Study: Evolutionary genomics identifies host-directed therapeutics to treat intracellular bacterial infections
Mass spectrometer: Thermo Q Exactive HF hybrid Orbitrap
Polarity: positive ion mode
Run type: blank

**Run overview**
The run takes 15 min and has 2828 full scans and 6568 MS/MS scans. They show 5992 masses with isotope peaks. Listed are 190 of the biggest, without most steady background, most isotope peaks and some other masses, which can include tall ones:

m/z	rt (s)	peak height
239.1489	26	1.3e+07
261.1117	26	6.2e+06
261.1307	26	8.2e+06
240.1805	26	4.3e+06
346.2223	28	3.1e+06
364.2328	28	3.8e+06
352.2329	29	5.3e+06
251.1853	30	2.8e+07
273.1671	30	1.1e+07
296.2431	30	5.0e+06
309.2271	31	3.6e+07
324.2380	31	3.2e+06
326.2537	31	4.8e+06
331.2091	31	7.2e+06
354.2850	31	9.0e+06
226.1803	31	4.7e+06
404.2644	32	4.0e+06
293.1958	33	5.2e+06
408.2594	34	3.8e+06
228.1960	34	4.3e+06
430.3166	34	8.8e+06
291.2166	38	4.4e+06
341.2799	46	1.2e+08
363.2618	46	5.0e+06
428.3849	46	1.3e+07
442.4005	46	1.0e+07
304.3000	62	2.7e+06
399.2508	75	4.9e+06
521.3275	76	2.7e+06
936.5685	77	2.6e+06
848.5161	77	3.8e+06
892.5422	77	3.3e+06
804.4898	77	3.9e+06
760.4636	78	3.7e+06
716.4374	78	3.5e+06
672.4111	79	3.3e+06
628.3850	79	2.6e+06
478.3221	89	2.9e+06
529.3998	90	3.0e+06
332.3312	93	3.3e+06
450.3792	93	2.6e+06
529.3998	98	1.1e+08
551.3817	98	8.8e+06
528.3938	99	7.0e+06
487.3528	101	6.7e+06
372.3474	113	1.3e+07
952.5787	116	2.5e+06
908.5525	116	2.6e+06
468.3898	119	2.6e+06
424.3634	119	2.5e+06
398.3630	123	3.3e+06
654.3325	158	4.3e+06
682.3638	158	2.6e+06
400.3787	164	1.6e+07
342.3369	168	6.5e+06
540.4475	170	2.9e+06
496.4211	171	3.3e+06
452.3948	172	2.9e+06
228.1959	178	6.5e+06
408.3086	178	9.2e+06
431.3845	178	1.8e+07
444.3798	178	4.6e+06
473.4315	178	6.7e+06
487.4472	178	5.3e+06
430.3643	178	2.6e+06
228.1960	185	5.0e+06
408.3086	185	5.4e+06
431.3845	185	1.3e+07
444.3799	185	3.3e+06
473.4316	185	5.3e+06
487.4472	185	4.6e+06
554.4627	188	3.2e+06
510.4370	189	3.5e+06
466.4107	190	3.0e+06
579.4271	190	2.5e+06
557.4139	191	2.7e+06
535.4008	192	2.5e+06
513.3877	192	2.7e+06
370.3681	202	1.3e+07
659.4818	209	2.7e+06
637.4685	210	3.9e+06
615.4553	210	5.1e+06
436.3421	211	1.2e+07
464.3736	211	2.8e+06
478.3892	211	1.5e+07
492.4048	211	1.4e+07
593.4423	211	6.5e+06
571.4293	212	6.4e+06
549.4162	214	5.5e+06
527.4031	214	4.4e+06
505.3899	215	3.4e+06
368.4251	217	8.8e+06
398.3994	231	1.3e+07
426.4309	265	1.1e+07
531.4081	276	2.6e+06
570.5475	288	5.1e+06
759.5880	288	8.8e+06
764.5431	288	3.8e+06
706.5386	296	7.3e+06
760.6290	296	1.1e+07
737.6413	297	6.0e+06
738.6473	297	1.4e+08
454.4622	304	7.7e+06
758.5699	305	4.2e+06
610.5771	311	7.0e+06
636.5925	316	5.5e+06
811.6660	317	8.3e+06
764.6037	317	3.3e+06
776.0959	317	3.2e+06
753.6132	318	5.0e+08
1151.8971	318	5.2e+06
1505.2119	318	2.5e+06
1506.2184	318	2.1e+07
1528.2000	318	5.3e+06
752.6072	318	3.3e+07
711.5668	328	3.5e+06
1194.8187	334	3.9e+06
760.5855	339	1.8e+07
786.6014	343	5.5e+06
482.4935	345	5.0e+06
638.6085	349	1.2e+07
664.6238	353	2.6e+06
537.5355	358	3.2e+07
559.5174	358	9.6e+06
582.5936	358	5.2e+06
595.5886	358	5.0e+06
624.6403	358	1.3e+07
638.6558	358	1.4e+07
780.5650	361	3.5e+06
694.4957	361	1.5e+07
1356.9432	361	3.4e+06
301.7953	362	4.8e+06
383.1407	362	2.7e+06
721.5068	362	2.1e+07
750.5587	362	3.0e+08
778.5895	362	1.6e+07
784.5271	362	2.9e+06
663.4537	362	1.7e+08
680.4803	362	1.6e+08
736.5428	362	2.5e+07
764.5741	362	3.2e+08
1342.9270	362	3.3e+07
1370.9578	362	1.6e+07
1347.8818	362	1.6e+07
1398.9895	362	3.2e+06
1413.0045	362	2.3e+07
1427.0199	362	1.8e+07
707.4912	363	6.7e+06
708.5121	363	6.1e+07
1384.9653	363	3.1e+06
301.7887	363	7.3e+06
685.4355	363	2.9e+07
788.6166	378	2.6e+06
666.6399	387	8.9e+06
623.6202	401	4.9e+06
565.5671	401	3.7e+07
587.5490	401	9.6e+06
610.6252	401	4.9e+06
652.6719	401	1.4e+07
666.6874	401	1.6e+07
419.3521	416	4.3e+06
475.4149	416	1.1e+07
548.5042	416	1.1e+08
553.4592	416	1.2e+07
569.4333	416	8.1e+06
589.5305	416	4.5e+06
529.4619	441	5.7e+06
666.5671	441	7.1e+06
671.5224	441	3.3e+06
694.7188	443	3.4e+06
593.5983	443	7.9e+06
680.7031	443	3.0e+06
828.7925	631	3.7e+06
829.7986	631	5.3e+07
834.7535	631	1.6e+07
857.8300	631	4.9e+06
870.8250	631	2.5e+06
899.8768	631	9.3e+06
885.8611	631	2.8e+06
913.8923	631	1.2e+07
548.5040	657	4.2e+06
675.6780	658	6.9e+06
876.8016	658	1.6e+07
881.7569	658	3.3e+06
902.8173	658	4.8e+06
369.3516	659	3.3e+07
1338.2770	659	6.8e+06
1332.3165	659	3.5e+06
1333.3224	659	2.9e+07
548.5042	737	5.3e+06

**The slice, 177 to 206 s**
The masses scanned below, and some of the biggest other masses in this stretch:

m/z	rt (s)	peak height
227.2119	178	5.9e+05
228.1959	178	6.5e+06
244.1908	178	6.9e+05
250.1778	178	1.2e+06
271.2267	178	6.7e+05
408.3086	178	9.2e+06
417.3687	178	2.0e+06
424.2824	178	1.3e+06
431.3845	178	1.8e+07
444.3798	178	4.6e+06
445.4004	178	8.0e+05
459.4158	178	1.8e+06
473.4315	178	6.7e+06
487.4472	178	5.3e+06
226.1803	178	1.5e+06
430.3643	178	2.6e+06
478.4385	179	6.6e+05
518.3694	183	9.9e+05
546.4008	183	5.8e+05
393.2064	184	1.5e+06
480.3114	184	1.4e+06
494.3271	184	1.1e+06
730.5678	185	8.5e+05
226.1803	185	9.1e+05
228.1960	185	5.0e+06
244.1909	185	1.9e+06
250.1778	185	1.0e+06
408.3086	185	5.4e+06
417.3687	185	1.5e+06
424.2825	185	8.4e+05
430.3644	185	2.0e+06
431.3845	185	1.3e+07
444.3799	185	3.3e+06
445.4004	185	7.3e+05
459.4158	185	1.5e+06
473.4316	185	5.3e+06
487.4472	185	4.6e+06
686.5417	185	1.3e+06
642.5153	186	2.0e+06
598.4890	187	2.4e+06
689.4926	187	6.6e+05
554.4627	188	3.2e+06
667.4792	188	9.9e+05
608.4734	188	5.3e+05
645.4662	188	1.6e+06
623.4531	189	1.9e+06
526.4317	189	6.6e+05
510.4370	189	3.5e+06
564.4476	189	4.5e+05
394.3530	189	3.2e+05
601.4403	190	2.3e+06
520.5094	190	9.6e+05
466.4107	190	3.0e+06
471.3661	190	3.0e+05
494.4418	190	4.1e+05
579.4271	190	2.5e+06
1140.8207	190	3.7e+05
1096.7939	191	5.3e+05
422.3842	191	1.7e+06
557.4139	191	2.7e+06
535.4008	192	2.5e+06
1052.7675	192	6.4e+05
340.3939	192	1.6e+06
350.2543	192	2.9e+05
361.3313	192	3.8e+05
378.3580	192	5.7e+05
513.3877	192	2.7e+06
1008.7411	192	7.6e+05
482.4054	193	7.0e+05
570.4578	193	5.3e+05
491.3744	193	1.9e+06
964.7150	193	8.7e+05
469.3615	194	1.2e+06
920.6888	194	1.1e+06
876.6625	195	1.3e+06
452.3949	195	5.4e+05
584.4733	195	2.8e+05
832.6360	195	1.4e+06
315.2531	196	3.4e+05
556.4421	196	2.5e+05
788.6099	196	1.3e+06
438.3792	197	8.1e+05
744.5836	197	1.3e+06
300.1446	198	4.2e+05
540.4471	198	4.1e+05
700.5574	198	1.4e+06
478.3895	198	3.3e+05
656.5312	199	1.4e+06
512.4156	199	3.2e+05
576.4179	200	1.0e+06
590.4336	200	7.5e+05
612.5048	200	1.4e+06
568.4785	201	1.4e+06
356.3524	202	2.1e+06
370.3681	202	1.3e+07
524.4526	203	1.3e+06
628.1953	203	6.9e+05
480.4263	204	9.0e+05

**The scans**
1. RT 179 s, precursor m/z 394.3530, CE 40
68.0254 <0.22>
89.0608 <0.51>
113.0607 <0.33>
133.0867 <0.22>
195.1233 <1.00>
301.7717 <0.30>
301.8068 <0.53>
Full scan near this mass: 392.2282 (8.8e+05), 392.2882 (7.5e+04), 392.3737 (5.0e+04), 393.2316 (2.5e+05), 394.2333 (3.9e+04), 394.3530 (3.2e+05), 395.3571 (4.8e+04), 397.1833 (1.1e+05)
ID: Likely formula C21H44O5 ([M+NH4]+, ion C21H48NO5+). Likely class: Organooxygen compounds.
Peak assignments:
113.0607: C6H9O2+
195.1233: C8H19O5+ loss of C13H29N

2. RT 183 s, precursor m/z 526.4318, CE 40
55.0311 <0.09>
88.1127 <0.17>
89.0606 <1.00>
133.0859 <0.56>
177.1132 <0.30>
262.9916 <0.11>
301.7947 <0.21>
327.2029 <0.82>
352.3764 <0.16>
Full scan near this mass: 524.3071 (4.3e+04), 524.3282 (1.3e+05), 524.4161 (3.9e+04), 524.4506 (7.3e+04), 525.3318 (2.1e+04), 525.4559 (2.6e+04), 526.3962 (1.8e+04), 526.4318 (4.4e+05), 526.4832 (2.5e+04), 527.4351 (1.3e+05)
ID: Likely formula C27H56O8 ([M+NH4]+, ion C27H60NO8+). Likely class: Organooxygen compounds.
Chance of each structure for C27H56O8 [M+NH4]+:
CCCCCCCCCCCCCOCCOCCOCCOCCOCCOCCOCCO 19%
CCCCCCCCCCCC(C)OCCOCCOCCOCCOCCOCCOCCO (in silico) 10%
not listed 71%
Peak assignments:
327.2029: C14H31O8+ loss of C13H29N

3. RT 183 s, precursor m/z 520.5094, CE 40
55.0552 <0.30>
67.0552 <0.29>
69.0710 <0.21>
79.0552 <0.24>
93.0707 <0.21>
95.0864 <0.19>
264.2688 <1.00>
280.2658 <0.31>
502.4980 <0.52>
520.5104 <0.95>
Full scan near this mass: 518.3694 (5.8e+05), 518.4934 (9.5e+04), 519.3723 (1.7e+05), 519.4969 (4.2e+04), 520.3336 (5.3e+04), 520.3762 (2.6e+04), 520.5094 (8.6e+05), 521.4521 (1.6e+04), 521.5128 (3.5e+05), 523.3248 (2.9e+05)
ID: The fragments point to ceramide: Cer 18:1;O2/16:0, C34H67NO3, [M+H-H2O]+.
Peak assignments:
55.0552: C4H7+
67.0552: C5H7+
69.0710: C5H9+
79.0552: C6H7+
93.0707: C7H9+
95.0864: C7H11+
280.2658: C18H34NO+
520.5104: C34H66NO2+ precursor

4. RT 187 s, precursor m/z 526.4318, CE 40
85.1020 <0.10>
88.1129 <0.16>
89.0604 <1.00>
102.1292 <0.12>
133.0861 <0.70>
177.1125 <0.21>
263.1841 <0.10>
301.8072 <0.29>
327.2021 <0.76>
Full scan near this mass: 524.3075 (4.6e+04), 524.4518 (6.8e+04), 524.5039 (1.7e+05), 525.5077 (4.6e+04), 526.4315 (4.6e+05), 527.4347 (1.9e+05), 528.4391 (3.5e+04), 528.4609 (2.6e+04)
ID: Likely formula C27H56O8 ([M+NH4]+, ion C27H60NO8+). Likely class: Organooxygen compounds.
Chance of each structure for C27H56O8 [M+NH4]+:
CCCCCCCCCCCCCOCCOCCOCCOCCOCCOCCOCCO 19%
CCCCCCCCCCCC(C)OCCOCCOCCOCCOCCOCCOCCO (in silico) 10%
not listed 71%
Peak assignments:
85.1020: C6H13+

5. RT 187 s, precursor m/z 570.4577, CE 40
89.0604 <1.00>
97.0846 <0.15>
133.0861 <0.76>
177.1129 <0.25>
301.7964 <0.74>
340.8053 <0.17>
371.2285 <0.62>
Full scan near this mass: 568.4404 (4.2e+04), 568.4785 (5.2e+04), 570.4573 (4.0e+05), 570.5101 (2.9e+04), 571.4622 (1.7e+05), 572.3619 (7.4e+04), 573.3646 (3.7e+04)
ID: Likely formula C29H60O9 ([M+NH4]+, ion C29H64NO9+). Likely class: Organooxygen compounds.
Chance of each structure for C29H60O9 [M+NH4]+:
CCCCCCCCCCCC(C)OCCOCCOCCOCCOCCOCCOCCOCCO 26%
CCCCCCCCCCCCCOCCOCCOCCOCCOCCOCCOCCOCCO 14%
CCCCCCCCCCC(CC)OCCOCCOCCOCCOCCOCCOCCOCCO (in silico) 4%
CCCCCCC(CCCCCC)OCCOCCOCCOCCOCCOCCOCCOCCO (in silico) 3%
not listed 53%
Peak assignments:
89.0604: C4H9O2+
133.0861: C6H13O3+
177.1129: C8H17O4+

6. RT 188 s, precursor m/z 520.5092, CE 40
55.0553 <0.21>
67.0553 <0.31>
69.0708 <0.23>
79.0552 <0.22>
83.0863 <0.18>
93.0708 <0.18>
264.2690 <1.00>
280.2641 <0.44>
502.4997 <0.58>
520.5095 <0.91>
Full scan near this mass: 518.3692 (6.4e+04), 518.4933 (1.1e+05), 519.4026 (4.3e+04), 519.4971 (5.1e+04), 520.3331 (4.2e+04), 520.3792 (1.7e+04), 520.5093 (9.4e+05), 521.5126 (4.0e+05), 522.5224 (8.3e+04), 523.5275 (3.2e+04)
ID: Level 3: Cer 18:1;O2/16:0 | C34H67NO3 | [M+H-H2O]+.
Peak assignments:
55.0553: C4H7+
67.0553: C5H7+
69.0708: C5H9+
79.0552: C6H7+
83.0863: C6H11+
93.0708: C7H9+
520.5095: C34H66NO2+ precursor

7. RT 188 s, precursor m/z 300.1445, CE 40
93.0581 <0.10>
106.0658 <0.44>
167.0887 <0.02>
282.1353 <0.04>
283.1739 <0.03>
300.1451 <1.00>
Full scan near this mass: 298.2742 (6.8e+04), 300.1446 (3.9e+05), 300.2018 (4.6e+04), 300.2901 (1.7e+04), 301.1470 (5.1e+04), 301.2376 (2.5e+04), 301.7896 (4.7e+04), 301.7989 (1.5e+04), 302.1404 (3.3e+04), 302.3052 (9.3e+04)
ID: Best formula C14H21NO6 as [M+H]+; not identified further.
Peak assignments:
93.0581: C6H7N+•
106.0658: C7H8N+ loss of C7H14O6
282.1353: C14H20NO5+ loss of H2O
300.1451: C14H22NO6+ precursor

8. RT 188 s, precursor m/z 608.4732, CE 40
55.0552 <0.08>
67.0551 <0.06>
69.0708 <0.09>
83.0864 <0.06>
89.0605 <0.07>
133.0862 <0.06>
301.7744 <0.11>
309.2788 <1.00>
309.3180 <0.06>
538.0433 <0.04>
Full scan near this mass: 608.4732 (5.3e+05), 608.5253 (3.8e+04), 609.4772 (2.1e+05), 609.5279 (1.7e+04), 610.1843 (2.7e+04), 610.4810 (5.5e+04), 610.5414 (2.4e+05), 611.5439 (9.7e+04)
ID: Tentative composition C32H66NO9+. This spectrum alone may not be enough to confirm it.

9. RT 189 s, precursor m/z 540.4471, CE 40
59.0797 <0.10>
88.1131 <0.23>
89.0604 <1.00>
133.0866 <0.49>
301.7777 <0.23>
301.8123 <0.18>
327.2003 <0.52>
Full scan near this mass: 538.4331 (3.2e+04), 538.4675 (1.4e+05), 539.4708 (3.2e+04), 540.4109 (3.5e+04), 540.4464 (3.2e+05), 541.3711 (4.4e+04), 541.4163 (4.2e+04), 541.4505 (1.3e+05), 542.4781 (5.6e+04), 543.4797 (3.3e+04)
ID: The ion is C28H62NO8+. Likely class: Organooxygen compounds.

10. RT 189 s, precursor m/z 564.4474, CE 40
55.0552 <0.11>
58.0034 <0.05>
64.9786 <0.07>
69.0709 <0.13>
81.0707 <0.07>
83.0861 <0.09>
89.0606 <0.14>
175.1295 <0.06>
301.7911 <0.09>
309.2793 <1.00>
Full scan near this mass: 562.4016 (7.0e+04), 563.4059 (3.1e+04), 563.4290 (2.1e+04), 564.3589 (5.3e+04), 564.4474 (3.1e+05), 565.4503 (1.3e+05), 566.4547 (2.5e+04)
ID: The ion is C30H62NO8+.

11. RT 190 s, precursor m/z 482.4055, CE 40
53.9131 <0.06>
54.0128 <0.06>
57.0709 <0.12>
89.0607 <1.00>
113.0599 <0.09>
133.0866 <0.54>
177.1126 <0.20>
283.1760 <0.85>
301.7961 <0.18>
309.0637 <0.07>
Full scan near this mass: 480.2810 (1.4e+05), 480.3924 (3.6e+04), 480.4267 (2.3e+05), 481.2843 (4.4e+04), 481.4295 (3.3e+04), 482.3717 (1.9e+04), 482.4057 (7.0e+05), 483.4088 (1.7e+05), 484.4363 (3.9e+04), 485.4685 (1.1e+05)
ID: Likely formula C25H52O7 ([M+NH4]+, ion C25H56NO7+). Likely class: Organooxygen compounds.
Chance of each structure for C25H52O7 [M+NH4]+:
CCCCCCCCCCCCCOCCOCCOCCOCCOCCOCCO 28%
CCCCCCCCCCCC(C)OCCOCCOCCOCCOCCOCCO (in silico) 6%
not listed 66%
Peak assignments:
57.0709: C4H9+
113.0599: C6H9O2+
283.1760: C12H27O7+ loss of C13H29N

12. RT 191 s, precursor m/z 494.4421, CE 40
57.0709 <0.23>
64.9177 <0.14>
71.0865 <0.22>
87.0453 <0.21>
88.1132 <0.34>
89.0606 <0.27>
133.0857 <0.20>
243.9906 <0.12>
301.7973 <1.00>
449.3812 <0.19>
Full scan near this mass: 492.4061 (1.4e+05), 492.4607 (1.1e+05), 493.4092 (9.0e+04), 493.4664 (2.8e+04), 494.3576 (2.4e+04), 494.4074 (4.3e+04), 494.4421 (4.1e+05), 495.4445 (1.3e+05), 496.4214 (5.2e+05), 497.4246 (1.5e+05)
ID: By mass alone: 89.0606 C4H9O2+, 88.1132 C5H14N+, 71.0865 C5H11+. Commonly read as 89.0606 (polyethylene glycol unit), though other structures fit.

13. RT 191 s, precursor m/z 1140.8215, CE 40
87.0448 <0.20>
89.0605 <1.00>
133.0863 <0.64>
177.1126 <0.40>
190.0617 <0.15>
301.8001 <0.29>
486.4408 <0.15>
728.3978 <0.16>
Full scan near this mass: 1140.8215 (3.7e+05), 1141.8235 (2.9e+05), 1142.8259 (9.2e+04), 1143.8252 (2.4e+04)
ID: Likely formula C56H114O21 ([M+NH4]+, ion C56H118NO21+).
Chance of each structure for C56H114O21 [M+NH4]+:
Polyethylene glycol cetyl ether, CCCCCCCCCCCCCCCCOCCOCCOCCOCCOCCOCCOCCOCCOCCOCCOCCOCCOCCOCCOCCOCCOCCOCCOCCOCCO 37%
not listed 63%
Peak assignments:
87.0448: C4H7O2+
89.0605: C4H9O2+
133.0863: C6H13O3+
177.1126: C8H17O4+
728.3978: C29H62NO19+

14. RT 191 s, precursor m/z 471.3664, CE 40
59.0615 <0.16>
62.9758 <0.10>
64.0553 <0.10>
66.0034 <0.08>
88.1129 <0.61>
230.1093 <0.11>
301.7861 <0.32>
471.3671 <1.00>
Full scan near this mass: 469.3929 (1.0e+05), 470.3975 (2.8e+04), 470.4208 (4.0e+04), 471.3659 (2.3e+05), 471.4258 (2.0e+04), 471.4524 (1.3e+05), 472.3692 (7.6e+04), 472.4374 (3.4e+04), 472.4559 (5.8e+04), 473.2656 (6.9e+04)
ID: The ion is C25H52NaO6+. Another ion of the same compound would help confirm this.

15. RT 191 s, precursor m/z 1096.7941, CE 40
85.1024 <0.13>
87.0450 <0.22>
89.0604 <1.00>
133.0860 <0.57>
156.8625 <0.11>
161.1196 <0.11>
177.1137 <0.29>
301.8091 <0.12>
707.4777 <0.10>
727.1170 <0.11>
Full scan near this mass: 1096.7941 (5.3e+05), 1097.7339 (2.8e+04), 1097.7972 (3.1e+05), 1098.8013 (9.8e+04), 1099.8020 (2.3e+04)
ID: By mass alone: 89.0604 C4H9O2+, 87.0450 C4H7O2+. Commonly read as 89.0604 (polyethylene glycol unit), though other structures fit.

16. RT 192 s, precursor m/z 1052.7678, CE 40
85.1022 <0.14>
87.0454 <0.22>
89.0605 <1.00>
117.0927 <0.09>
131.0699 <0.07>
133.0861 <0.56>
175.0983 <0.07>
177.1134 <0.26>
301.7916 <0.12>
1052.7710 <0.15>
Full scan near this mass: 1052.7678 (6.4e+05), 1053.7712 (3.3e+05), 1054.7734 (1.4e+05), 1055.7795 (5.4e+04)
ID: [M+NH4]+ of C52H106O19; a weak lead is CCCCCCCCCCCCCCCCOCCOCCOCCOCCOCCOCCOCCOCCOCCOCCOCCOCCOCCOCCOCCOCCOCCOCCO or something close to it. Likely class: Organooxygen compounds.
Peak assignments:
85.1022: C6H13+
87.0454: C4H7O2+
89.0605: C4H9O2+
117.0927: C6H13O2+
133.0861: C6H13O3+
175.0983: C8H15O4+
177.1134: C8H17O4+
1052.7710: C52H110NO19+ precursor

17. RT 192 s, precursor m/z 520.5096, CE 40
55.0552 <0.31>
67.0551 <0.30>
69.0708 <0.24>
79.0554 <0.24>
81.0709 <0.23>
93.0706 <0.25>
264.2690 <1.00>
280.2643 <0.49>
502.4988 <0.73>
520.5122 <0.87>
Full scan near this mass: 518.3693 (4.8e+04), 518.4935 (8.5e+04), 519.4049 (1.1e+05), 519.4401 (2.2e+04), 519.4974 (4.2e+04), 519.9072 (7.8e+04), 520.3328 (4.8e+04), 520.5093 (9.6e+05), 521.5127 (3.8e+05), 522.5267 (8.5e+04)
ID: Level 3: Cer 18:1;O2/16:0 | C34H67NO3 | [M+H-H2O]+. Double-bond positions are not determined.
Peak assignments:
55.0552: C4H7+
67.0551: C5H7+
69.0708: C5H9+
79.0554: C6H7+
81.0709: C6H9+
93.0706: C7H9+
520.5122: C34H66NO2+ precursor

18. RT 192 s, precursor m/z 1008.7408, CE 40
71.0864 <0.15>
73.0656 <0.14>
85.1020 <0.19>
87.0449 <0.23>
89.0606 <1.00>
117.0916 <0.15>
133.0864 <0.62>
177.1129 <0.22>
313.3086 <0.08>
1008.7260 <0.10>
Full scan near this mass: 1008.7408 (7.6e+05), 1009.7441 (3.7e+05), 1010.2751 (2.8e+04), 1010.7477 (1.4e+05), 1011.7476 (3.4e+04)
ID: [M+NH4]+ of C50H102O18; a weak lead is CCCCCCCCCCCCCCCCOCCOCCOCCOCCOCCOCCOCCOCCOCCOCCOCCOCCOCCOCCOCCOCCOCCO or something close to it.
Peak assignments:
71.0864: C5H11+
73.0656: C4H9O+
85.1020: C6H13+
87.0449: C4H7O2+
89.0606: C4H9O2+
117.0916: C6H13O2+
133.0864: C6H13O3+
177.1129: C8H17O4+

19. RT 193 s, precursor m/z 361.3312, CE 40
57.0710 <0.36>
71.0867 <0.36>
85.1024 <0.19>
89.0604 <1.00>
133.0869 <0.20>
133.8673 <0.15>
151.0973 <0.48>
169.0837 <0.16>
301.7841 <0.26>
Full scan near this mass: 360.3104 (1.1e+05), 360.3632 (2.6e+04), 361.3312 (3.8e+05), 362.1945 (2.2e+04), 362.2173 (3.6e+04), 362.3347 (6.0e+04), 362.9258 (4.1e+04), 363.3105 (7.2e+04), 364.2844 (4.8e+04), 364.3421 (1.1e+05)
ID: [M+H]+ of C21H44O4; a weak lead is 2-[2-(2-pentadecoxyethoxy)ethoxy]ethanol, CCCCCCCCCCCCCCCOCCOCCOCCO or something close to it. Likely class: Organooxygen compounds.
Peak assignments:
57.0710: C4H9+
71.0867: C5H11+
85.1024: C6H13+
151.0973: C6H15O4+

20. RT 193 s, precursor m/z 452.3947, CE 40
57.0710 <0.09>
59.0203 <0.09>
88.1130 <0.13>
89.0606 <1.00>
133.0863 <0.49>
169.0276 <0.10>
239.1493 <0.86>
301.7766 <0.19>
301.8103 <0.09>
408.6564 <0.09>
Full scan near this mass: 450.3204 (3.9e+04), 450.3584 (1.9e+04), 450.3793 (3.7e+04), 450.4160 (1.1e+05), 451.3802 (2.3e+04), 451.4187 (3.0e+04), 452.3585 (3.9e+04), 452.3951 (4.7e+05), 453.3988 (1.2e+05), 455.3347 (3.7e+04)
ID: [M+NH4]+ of C24H50O6; probably CCCCCCCCCCCCCCOCCOCCOCCOCCOCCO or a near isomer. Likely class: Organooxygen compounds.
Peak assignments:
57.0710: C4H9+

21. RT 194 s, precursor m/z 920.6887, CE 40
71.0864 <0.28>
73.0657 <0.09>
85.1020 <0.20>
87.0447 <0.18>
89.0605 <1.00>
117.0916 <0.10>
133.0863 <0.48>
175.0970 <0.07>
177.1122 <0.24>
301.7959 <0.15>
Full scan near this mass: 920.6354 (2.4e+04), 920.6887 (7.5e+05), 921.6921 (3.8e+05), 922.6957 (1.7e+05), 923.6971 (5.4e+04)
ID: [M+NH4]+ of C46H94O16; a weak lead is CCCCCCCCCCCCCCCCOCCOCCOCCOCCOCCOCCOCCOCCOCCOCCOCCOCCOCCOCCOCCO or something close to it. Likely class: Organooxygen compounds.
Chance of each structure for C46H94O16 [M+NH4]+:
CCCCCCCCCCCCCCCCOCCOCCOCCOCCOCCOCCOCCOCCOCCOCCOCCOCCOCCOCCOCCO 37%
not listed 63%
Peak assignments:
71.0864: C5H11+
73.0657: C4H9O+
85.1020: C6H13+
87.0447: C4H7O2+
89.0605: C4H9O2+
117.0916: C6H13O2+
133.0863: C6H13O3+
175.0970: C8H15O4+

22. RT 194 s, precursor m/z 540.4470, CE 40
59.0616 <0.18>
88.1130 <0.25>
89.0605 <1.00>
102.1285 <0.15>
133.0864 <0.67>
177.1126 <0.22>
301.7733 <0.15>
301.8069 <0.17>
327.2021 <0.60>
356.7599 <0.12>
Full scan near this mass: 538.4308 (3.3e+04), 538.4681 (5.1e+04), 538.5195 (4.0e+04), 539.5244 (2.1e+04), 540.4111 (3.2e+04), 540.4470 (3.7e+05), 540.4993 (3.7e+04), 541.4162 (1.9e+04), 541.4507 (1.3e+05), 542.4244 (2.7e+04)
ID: The ion is C28H62NO8+. Likely class: Organooxygen compounds.

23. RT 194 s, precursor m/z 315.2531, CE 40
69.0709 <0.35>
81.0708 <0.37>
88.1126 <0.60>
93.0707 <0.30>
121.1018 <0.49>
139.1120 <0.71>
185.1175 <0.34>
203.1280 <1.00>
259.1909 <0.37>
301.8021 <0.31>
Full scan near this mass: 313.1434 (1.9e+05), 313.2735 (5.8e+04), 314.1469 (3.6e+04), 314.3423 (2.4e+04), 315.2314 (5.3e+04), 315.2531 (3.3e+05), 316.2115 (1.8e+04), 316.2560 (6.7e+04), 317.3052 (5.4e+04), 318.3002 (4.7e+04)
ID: [M+H]+ of C18H34O4; best candidate, uncertain: Dibutyl sebacate, CCCCOC(=O)CCCCCCCCC(=O)OCCCC. Likely class: Fatty Acyls.
Chance of each structure for C18H34O4 [M+H]+:
Dibutyl sebacate, CCCCOC(=O)CCCCCCCCC(=O)OCCCC 69%
1-O-butyl 10-O-(2-methylpropyl) decanedioate, CCCCOC(=O)CCCCCCCCC(=O)OCC(C)C 4%
not listed 27%
Peak assignments:
69.0709: C5H9+
81.0708: C6H9+
93.0707: C7H9+
121.1018: C9H13+
139.1120: C9H15O+ loss of C9H20O3
185.1175: C10H17O3+ loss of C8H18O

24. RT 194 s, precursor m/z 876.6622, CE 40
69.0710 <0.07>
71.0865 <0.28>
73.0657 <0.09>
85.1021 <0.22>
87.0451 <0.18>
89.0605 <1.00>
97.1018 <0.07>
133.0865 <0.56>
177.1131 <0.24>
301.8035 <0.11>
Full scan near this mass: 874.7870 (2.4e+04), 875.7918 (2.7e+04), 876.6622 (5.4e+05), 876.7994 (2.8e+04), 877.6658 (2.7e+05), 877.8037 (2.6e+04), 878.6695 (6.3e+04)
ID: [M+NH4]+ of C44H90O15; a weak lead is CCCCCCCCCCCCCCCCOCCOCCOCCOCCOCCOCCOCCOCCOCCOCCOCCOCCOCCOCCO or something close to it. Likely class: Organooxygen compounds.
Chance of each structure for C44H90O15 [M+NH4]+:
CCCCCCCCCCCCCCCCOCCOCCOCCOCCOCCOCCOCCOCCOCCOCCOCCOCCOCCOCCO 43%
not listed 57%
Peak assignments:
69.0710: C5H9+
71.0865: C5H11+
73.0657: C4H9O+
85.1021: C6H13+
87.0451: C4H7O2+
89.0605: C4H9O2+
97.1018: C7H13+
133.0865: C6H13O3+
177.1131: C8H17O4+

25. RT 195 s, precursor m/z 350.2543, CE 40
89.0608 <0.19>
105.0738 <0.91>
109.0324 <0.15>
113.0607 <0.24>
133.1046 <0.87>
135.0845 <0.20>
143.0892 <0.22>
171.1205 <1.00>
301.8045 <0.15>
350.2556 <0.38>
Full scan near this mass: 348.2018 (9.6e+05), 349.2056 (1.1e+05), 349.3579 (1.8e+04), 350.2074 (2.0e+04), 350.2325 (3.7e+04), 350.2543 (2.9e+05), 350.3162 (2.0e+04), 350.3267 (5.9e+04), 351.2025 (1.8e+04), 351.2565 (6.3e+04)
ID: By mass alone: 113.0607 C6H9O2+, 89.0608 C4H9O2+. Commonly read as 89.0608 (polyethylene glycol unit), though other structures fit.

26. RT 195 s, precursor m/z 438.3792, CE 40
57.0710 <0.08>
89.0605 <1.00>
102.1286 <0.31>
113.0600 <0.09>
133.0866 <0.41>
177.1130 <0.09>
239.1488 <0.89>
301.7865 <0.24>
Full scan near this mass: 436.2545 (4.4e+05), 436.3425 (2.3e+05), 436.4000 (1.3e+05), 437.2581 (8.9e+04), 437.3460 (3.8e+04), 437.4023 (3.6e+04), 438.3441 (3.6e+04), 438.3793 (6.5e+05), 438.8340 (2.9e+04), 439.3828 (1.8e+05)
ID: Tentative composition C23H52NO6+. Likely class: Organooxygen compounds.
Peak assignments:
57.0710: C4H9+
113.0600: C6H9O2+

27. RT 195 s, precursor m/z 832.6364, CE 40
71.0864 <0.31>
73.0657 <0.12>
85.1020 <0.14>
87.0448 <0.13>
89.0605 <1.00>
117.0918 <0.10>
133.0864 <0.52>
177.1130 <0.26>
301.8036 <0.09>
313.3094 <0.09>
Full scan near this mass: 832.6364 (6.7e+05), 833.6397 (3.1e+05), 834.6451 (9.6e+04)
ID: [M+NH4]+ of C42H86O14; a weak lead is CCCCCCCCCCCCCCCCOCCOCCOCCOCCOCCOCCOCCOCCOCCOCCOCCOCCOCCO or something close to it. Likely class: Organooxygen compounds.
Peak assignments:
71.0864: C5H11+
73.0657: C4H9O+
85.1020: C6H13+
87.0448: C4H7O2+
89.0605: C4H9O2+
117.0918: C6H13O2+
133.0864: C6H13O3+
177.1130: C8H17O4+

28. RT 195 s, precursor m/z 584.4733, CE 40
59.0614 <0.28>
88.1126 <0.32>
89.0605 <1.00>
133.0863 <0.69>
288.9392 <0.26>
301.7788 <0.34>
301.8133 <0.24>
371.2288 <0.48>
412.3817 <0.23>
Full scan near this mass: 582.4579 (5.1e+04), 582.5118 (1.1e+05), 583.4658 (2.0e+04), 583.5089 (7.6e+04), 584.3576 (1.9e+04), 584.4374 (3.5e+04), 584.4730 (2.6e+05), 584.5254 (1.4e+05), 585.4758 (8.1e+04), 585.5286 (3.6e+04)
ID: The ion is C30H66NO9+. Likely class: Organooxygen compounds.
Peak assignments:
89.0605: C4H9O2+
133.0863: C6H13O3+
371.2288: C16H35O9+

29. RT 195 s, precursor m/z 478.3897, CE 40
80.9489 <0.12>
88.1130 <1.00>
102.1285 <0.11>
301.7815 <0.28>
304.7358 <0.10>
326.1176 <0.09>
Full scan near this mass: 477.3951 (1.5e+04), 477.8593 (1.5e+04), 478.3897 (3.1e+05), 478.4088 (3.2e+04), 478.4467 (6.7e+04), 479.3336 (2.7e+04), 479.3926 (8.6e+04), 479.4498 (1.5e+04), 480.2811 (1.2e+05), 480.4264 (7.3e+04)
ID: Tentative composition C29H52NO4+. Likely class: Steroids and steroid derivatives.
Peak assignments:
88.1130: C5H14N+
102.1285: C6H16N+

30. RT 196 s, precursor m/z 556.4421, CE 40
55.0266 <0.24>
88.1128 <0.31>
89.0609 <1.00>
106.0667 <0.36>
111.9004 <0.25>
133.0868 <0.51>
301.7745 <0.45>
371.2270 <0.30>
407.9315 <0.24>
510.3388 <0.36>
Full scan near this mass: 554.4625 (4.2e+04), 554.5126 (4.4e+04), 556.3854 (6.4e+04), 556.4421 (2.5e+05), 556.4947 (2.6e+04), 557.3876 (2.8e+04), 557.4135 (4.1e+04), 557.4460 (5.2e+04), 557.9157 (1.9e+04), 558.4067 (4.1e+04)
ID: Tentative composition C28H62NO9+.

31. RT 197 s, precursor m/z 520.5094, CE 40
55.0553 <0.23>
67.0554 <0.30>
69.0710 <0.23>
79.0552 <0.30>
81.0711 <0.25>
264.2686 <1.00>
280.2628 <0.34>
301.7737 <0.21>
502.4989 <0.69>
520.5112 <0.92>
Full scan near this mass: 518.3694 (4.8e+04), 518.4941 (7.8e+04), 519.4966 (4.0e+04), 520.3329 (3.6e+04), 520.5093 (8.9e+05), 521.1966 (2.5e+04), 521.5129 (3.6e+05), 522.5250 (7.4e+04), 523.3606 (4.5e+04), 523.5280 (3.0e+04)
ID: ceramide; Cer 18:1;O2/16:0; C34H67NO3; [M+H-H2O]+.
Peak assignments:
55.0553: C4H7+
67.0554: C5H7+
69.0710: C5H9+
79.0552: C6H7+
81.0711: C6H9+
520.5112: C34H66NO2+ precursor

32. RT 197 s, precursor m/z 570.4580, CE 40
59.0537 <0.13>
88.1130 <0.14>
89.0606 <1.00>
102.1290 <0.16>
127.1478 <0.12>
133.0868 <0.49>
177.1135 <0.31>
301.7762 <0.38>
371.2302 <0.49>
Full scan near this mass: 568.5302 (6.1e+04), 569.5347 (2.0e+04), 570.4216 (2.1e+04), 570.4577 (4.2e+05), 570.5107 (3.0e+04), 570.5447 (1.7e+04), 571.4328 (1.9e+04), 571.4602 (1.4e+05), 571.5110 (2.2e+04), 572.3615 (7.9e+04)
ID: Likely formula C29H60O9 ([M+NH4]+, ion C29H64NO9+). Likely class: Organooxygen compounds.
Chance of each structure for C29H60O9 [M+NH4]+:
CCCCCCCCCCCC(C)OCCOCCOCCOCCOCCOCCOCCOCCO 26%
CCCCCCCCCCCCCOCCOCCOCCOCCOCCOCCOCCOCCO 14%
CCCCCCCCCCC(CC)OCCOCCOCCOCCOCCOCCOCCOCCO (in silico) 4%
CCCCCCC(CCCCCC)OCCOCCOCCOCCOCCOCCOCCOCCO (in silico) 3%
not listed 53%
Peak assignments:
89.0606: C4H9O2+
133.0868: C6H13O3+
177.1135: C8H17O4+
371.2302: C16H35O9+ loss of C13H29N

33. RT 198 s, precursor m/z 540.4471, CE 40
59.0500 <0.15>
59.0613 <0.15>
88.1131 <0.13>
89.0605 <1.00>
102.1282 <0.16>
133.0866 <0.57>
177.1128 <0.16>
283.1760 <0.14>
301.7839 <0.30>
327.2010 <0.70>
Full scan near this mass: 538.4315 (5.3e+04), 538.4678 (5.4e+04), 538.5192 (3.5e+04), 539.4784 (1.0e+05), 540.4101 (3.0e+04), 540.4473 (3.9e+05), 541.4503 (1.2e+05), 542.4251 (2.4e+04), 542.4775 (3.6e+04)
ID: [M+NH4]+ of C28H58O8; a weak lead is CCCCCCCCCCCCCCOCCOCCOCCOCCOCCOCCOCCO or something close to it. Likely class: Organooxygen compounds.
Peak assignments:
59.0500: C3H7O+

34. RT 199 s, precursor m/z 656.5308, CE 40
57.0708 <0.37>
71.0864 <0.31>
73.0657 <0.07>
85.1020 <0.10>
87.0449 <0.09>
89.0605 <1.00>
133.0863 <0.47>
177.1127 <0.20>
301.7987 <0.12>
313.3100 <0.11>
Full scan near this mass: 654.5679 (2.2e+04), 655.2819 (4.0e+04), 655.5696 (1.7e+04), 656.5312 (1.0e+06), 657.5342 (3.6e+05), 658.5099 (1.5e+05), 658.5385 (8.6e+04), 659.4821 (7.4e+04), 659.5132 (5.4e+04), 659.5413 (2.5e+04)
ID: [M+NH4]+ of C34H70O10; a weak lead is CCCCCCCCCCCCCCCCOCCOCCOCCOCCOCCOCCOCCOCCOCCO or something close to it. Likely class: Organooxygen compounds.
Peak assignments:
57.0708: C4H9+
71.0864: C5H11+
73.0657: C4H9O+
85.1020: C6H13+
87.0449: C4H7O2+

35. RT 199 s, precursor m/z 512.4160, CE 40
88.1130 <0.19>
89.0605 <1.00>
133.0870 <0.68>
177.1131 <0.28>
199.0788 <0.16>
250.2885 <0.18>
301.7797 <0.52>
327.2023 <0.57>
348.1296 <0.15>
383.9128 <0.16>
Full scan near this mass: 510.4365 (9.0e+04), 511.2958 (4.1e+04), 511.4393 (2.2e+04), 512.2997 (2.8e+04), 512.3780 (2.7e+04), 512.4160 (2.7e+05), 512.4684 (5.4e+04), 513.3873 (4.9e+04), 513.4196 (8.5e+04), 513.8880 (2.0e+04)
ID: Likely formula C26H54O8 ([M+NH4]+, ion C26H58NO8+). Likely class: Organooxygen compounds.
Peak assignments:
89.0605: C4H9O2+
133.0870: C6H13O3+
177.1131: C8H17O4+

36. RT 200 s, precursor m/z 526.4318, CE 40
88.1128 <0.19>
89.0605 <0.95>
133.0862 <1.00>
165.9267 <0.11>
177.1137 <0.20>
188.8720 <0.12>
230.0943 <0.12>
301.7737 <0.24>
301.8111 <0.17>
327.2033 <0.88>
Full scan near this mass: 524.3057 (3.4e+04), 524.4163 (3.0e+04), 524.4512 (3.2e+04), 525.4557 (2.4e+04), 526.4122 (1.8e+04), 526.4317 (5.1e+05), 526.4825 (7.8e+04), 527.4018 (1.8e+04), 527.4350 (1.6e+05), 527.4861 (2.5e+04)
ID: Likely formula C27H56O8 ([M+NH4]+, ion C27H60NO8+). Likely class: Organooxygen compounds.
Chance of each structure for C27H56O8 [M+NH4]+:
CCCCCCCCCCCCCOCCOCCOCCOCCOCCOCCOCCO 19%
CCCCCCCCCCCC(C)OCCOCCOCCOCCOCCOCCOCCO (in silico) 10%
not listed 71%
Peak assignments:
327.2033: C14H31O8+ loss of C13H29N

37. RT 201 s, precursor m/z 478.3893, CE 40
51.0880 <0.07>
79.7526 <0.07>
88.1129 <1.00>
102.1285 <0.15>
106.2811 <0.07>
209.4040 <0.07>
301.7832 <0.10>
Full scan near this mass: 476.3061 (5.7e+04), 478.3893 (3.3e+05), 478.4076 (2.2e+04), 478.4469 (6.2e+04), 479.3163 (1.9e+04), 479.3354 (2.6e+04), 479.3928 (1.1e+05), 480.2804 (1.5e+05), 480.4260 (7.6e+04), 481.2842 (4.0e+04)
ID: The ion is C29H52NO4+. Likely class: Steroids and steroid derivatives.
Peak assignments:
88.1129: C5H14N+
102.1285: C6H16N+

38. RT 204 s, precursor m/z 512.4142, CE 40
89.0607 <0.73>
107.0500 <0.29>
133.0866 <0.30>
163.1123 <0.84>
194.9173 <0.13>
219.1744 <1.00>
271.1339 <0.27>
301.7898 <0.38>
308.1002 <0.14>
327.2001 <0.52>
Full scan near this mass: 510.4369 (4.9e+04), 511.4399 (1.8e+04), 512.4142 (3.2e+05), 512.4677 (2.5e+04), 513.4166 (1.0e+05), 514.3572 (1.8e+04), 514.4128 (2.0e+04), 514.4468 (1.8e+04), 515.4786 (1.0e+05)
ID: The ion is C26H58NO8+. A better scan would help confirm this.

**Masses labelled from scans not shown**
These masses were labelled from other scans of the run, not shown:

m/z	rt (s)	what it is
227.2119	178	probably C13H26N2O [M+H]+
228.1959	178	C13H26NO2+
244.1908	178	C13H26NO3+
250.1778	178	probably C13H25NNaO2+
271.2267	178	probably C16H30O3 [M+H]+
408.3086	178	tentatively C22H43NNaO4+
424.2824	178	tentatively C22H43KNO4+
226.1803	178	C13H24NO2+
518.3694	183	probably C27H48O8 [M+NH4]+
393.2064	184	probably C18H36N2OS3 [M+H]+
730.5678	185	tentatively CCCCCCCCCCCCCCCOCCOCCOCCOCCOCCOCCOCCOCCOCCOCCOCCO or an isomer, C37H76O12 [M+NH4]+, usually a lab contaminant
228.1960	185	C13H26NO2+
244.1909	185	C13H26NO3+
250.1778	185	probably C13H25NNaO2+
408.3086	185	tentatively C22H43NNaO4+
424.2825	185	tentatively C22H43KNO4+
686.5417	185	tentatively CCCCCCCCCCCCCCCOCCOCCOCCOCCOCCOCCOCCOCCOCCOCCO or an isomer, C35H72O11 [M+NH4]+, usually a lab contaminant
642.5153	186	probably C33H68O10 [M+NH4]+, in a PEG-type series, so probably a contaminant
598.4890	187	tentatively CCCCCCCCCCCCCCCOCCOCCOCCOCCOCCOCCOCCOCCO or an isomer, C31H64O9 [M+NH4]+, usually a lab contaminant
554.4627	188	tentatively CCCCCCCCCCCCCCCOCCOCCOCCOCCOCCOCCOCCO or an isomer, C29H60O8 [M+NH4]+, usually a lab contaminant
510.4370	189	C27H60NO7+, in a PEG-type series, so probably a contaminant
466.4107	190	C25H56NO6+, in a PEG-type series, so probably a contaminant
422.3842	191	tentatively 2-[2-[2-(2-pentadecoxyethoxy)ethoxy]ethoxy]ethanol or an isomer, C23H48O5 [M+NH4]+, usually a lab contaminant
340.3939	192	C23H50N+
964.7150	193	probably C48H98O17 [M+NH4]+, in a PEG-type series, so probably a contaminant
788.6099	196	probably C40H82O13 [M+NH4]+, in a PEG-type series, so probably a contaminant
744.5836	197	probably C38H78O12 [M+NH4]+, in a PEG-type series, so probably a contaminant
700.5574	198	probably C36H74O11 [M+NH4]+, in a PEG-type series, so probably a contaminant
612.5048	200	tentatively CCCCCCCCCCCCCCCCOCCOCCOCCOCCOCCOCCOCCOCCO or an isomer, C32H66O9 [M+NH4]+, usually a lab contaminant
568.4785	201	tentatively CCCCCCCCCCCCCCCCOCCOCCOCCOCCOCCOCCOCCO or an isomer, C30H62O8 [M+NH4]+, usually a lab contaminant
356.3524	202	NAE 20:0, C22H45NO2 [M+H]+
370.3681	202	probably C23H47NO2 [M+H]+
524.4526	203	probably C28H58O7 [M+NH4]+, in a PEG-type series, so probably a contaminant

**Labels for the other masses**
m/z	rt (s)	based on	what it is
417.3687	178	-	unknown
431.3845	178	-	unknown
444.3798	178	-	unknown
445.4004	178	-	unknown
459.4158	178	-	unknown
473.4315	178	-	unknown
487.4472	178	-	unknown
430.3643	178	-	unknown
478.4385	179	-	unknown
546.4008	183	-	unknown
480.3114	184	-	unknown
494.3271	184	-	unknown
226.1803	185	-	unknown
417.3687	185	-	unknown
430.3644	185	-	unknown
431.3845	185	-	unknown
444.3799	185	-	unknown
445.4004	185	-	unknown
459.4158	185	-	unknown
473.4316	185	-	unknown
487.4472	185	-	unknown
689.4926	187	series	probably an ethoxylated polymer, one of a series 44.026 Da apart in neutral mass
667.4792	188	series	probably an ethoxylated polymer, one of a series 44.026 Da apart in neutral mass
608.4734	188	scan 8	tentatively C32H66NO9+
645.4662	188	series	probably an ethoxylated polymer, one of a series 44.026 Da apart in neutral mass
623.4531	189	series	probably an ethoxylated polymer, one of a series 44.026 Da apart in neutral mass
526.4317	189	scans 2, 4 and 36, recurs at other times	probably C27H56O8 [M+NH4]+ (perhaps background, or a peak's tail)
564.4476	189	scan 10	probably C30H62NO8+
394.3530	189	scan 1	probably C21H44O5 [M+NH4]+
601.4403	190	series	probably an ethoxylated polymer, one of a series 44.026 Da apart in neutral mass
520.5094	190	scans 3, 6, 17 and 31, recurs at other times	Cer 18:1;O2/16:0, C34H67NO3 [M+H-H2O]+ (perhaps background, or a peak's tail)
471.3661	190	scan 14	probably C25H52NaO6+
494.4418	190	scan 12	unknown
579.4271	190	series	probably an ethoxylated polymer, one of a series 44.026 Da apart in neutral mass
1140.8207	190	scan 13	probably C56H114O21 [M+NH4]+, in a PEG-type series, so probably a contaminant
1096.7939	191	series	probably an ethoxylated polymer, one of a series 44.026 Da apart in neutral mass
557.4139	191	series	probably an ethoxylated polymer, one of a series 44.026 Da apart in neutral mass
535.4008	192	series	probably an ethoxylated polymer, one of a series 44.026 Da apart in neutral mass
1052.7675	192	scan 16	tentatively CCCCCCCCCCCCCCCCOCCOCCOCCOCCOCCOCCOCCOCCOCCOCCOCCOCCOCCOCCOCCOCCOCCOCCO or an isomer, C52H106O19 [M+NH4]+, usually a lab contaminant
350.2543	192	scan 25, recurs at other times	unknown (perhaps background, or a peak's tail)
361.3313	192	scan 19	tentatively 2-[2-(2-pentadecoxyethoxy)ethoxy]ethanol or an isomer, C21H44O4 [M+H]+, usually a lab contaminant
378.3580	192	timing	probably [M+NH4]+ of the molecule that gives 361.3313 (tentatively 2-[2-(2-pentadecoxyethoxy)ethoxy]ethanol or an isomer), usually a lab contaminant
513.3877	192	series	probably an ethoxylated polymer, one of a series 44.026 Da apart in neutral mass
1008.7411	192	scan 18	tentatively CCCCCCCCCCCCCCCCOCCOCCOCCOCCOCCOCCOCCOCCOCCOCCOCCOCCOCCOCCOCCOCCOCCO or an isomer, C50H102O18 [M+NH4]+, usually a lab contaminant
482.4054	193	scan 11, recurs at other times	probably C25H52O7 [M+NH4]+ (perhaps background, or a peak's tail)
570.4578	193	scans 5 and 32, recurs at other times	probably C29H60O9 [M+NH4]+ (perhaps background, or a peak's tail)
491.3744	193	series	probably an ethoxylated polymer, one of a series 44.026 Da apart in neutral mass
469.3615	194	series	probably an ethoxylated polymer, one of a series 44.026 Da apart in neutral mass
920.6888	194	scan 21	tentatively CCCCCCCCCCCCCCCCOCCOCCOCCOCCOCCOCCOCCOCCOCCOCCOCCOCCOCCOCCOCCO or an isomer, C46H94O16 [M+NH4]+, usually a lab contaminant
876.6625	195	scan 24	tentatively CCCCCCCCCCCCCCCCOCCOCCOCCOCCOCCOCCOCCOCCOCCOCCOCCOCCOCCOCCO or an isomer, C44H90O15 [M+NH4]+, usually a lab contaminant
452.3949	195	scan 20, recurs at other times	likely CCCCCCCCCCCCCCOCCOCCOCCOCCOCCO or an isomer, C24H50O6 [M+NH4]+, usually a lab contaminant (perhaps background, or a peak's tail)
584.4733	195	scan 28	C30H66NO9+
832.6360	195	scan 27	tentatively CCCCCCCCCCCCCCCCOCCOCCOCCOCCOCCOCCOCCOCCOCCOCCOCCOCCOCCO or an isomer, C42H86O14 [M+NH4]+, usually a lab contaminant
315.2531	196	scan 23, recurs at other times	tentatively Dibutyl sebacate, C18H34O4 [M+H]+, usually a lab contaminant (perhaps background, or a peak's tail)
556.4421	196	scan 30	tentatively C28H62NO9+
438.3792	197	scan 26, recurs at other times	tentatively C23H52NO6+ (perhaps background, or a peak's tail)
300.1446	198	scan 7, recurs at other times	probably C14H21NO6 [M+H]+ (perhaps background, or a peak's tail)
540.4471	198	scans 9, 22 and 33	tentatively CCCCCCCCCCCCCCOCCOCCOCCOCCOCCOCCOCCO or an isomer, C28H58O8 [M+NH4]+, usually a lab contaminant
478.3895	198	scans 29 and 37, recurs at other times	tentatively C29H52NO4+ (perhaps background, or a peak's tail)
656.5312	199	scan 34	tentatively CCCCCCCCCCCCCCCCOCCOCCOCCOCCOCCOCCOCCOCCOCCO or an isomer, C34H70O10 [M+NH4]+, usually a lab contaminant
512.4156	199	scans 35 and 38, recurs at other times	probably C26H54O8 [M+NH4]+ (perhaps background, or a peak's tail)
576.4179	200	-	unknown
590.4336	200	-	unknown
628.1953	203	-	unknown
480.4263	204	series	probably an ethoxylated polymer, one of a series 44.026 Da apart in neutral mass

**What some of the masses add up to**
- At 192 s, 2 masses probably come from one molecule, tentatively 2-[2-(2-pentadecoxyethoxy)ethoxy]ethanol or an isomer (C21H44O4), usually a lab contaminant: 361.3313 [M+H]+ and 378.3580 [M+NH4]+.